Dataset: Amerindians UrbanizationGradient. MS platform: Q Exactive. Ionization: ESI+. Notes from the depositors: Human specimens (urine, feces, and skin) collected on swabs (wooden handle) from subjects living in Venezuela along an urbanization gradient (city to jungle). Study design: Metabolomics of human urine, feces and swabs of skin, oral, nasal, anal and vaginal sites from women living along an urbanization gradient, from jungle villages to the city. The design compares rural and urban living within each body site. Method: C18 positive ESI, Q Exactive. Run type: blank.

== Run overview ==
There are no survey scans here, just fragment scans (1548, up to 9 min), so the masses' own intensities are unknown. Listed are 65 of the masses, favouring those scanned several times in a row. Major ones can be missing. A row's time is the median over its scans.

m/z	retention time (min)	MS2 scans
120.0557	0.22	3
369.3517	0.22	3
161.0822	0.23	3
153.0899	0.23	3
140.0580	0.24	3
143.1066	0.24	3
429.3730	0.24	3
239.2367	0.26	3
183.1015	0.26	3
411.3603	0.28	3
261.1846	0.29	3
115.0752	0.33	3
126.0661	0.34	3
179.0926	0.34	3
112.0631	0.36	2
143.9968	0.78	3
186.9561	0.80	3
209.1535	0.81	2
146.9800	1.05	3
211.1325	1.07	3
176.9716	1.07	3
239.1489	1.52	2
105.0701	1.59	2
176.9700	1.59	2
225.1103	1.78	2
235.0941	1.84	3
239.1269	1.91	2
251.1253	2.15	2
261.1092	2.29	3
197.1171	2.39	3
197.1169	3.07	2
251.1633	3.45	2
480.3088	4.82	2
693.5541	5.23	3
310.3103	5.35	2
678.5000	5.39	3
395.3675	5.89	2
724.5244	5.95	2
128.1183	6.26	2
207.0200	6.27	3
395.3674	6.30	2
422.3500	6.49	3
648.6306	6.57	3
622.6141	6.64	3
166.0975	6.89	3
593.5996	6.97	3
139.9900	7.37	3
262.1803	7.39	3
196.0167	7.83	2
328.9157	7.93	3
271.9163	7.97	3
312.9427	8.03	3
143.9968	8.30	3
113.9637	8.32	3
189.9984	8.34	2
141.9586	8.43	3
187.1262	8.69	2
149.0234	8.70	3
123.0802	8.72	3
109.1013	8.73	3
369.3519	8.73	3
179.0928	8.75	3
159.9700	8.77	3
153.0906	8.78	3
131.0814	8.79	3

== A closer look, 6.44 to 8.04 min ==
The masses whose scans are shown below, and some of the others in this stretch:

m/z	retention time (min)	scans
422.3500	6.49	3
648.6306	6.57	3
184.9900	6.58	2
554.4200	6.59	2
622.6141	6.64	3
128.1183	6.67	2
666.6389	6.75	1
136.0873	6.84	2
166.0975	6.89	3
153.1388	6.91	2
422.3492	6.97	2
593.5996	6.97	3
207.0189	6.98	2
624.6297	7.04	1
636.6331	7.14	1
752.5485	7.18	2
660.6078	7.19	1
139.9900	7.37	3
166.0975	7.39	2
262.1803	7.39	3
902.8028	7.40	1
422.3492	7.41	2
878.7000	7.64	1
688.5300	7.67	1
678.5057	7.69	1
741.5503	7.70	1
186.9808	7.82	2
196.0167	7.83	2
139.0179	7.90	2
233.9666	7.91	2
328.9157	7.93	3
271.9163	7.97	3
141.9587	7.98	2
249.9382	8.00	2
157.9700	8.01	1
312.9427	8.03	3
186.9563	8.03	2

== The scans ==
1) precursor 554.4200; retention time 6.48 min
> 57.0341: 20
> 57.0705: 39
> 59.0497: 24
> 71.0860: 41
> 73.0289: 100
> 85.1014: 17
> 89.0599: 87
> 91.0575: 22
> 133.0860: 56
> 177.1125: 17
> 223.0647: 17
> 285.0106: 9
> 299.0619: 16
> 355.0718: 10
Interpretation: Small ions: 133.0860 C6H13O3+, 89.0599 C4H9O2+, 73.0289 C3H5O2+, 71.0860 C5H11+, 57.0705 C4H9+. Possible markers: 133.0860 (polyethylene glycol unit), 89.0599 (polyethylene glycol unit).

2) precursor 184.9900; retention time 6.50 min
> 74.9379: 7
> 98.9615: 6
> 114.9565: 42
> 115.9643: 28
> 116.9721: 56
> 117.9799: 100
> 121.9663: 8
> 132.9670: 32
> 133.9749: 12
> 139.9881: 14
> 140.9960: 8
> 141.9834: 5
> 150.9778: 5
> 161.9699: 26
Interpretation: Likely inorganic or metal-containing ion. (p = 0.80)

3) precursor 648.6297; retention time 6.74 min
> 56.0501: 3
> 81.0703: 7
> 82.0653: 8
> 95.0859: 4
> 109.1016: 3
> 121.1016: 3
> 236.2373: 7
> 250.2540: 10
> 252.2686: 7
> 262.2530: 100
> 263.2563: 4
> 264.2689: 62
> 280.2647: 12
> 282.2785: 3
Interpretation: [M+H]+ of Cer 42:2;O2, C42H81NO3 (rule-based lipid annotation).

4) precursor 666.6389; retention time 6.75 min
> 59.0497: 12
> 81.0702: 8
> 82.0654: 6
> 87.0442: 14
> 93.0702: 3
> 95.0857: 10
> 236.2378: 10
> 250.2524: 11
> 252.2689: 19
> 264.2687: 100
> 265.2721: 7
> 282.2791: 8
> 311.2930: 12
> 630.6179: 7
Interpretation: Fragments: 264.2687 C18H34N+, 252.2689 C17H34N+, 250.2524 C17H32N+, 95.0857 C7H11+, 87.0442 C4H7O2+, 59.0497 C3H7O+. Likely the lipid Cer 42:1;O3 (C42H83NO4, [M+H]+). (p = 0.86)

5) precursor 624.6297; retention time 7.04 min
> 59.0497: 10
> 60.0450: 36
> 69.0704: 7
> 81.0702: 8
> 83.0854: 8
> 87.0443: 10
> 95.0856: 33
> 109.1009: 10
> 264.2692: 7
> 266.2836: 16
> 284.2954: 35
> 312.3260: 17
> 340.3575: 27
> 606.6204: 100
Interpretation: Tentative: Cer 40:0;O2 (C40H81NO3, [M+H]+). (ceramide)

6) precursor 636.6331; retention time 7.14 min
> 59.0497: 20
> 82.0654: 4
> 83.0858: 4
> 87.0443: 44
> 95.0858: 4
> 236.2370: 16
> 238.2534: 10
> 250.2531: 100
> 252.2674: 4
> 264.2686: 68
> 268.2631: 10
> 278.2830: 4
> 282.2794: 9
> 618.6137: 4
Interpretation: Fragments: 264.2686 C18H34N+, 250.2531 C17H32N+, 87.0443 C4H7O2+, 59.0497 C3H7O+. Ion C41H82NO3+, likely [M+H]+ of C41H81NO3; structure open. (p = 0.95) Class: Sphingolipids.

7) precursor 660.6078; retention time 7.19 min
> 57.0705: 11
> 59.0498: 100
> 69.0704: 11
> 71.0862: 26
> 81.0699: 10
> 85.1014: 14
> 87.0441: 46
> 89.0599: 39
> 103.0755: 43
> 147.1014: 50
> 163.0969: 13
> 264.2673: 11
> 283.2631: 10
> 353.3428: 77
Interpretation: Small ions: 103.0755 C5H11O2+, 89.0599 C4H9O2+, 87.0441 C4H7O2+, 71.0862 C5H11+, 59.0498 C3H7O+. Possible markers: 89.0599 (polyethylene glycol unit).

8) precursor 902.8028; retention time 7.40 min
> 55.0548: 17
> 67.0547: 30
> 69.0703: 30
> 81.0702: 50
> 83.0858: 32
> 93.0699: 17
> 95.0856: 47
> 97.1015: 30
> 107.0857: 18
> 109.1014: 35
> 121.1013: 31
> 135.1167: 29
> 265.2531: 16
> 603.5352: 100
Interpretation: Small ions: 121.1013 C9H13+, 109.1014 C8H13+, 95.0856 C7H11+, 83.0858 C6H11+, 81.0702 C6H9+.

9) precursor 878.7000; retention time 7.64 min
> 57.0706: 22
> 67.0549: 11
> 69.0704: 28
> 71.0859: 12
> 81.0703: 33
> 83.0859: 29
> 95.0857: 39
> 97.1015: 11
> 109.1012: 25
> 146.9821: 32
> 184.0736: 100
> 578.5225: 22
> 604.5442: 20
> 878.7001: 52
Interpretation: Fragment formulas: 184.0736 C5H15NO4P+, 109.1012 C8H13+, 95.0857 C7H11+, 83.0859 C6H11+, 81.0703 C6H9+, 69.0704 C5H9+. Ion formula probably C52H97NO7P+. (p = 0.65)

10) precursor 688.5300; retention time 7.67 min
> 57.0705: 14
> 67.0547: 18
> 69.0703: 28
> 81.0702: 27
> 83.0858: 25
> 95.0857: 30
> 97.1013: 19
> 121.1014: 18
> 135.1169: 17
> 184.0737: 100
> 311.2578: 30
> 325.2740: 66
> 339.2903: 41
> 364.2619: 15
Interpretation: Ion formula C38H75NO7P+; adduct and structure open. (p = 0.93) Class: Glycerophospholipids.

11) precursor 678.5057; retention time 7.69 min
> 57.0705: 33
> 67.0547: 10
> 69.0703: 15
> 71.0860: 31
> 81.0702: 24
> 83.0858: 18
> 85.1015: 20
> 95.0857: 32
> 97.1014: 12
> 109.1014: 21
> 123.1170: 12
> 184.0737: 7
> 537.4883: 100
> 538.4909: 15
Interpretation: Assigned product ions: 537.4883 C34H65O4+, 109.1014 C8H13+, 95.0857 C7H11+, 81.0702 C6H9+, 71.0860 C5H11+, 57.0705 C4H9+. Ion formula C36H73NO8P+; adduct and structure open. (p = 1.00) Class: Glycerophospholipids.

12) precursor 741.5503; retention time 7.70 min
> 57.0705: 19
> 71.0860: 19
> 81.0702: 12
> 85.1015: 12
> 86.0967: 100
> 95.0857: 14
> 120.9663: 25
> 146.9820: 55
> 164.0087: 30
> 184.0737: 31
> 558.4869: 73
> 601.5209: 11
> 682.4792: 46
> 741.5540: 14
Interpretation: Ion C39H79N2NaO7P+, likely [M+Na]+ of C39H79N2O7P; structure open. (p = 0.85) Class: Sphingolipids.

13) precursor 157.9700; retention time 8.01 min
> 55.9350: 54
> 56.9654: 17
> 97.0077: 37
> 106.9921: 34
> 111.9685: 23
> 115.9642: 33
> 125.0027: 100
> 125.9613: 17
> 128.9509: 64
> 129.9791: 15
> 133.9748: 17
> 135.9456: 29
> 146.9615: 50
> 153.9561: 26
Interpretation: Likely inorganic or metal-containing ion. (p = 0.80)

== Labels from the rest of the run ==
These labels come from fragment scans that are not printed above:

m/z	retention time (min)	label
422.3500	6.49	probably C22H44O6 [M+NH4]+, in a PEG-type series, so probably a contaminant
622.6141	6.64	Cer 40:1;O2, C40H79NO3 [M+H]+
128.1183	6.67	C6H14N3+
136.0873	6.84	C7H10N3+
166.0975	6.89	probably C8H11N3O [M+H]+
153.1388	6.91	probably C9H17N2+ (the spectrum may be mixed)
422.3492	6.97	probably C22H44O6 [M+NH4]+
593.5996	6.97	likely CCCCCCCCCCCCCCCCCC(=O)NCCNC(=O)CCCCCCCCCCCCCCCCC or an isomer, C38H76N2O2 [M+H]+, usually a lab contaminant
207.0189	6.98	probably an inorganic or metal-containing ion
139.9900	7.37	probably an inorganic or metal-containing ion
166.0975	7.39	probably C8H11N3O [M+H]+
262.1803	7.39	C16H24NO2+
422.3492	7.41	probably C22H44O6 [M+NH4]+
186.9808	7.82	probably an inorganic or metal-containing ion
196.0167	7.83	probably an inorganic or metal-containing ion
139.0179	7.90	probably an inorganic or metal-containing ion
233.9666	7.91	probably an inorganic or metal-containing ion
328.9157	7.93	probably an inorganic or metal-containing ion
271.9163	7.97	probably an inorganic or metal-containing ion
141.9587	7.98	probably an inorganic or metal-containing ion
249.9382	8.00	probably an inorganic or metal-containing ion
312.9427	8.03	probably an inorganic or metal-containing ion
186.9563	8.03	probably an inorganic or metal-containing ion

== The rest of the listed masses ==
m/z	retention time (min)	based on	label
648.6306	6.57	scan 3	Cer 42:2;O2, C42H81NO3 [M+H]+
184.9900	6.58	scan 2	probably an inorganic or metal-containing ion
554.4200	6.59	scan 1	unassigned
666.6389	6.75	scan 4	likely Cer 42:1;O3, C42H83NO4 [M+H]+
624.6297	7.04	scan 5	tentatively Cer 40:0;O2 or an isomer, C40H81NO3 [M+H]+
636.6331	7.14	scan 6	probably C41H81NO3 [M+H]+
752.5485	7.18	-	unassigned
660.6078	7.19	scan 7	unassigned
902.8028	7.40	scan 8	unassigned
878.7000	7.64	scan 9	tentatively C52H97NO7P+
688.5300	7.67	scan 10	C38H75NO7P+
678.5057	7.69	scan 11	C36H73NO8P+
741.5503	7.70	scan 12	probably C39H79N2O7P [M+Na]+
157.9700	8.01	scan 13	probably an inorganic or metal-containing ion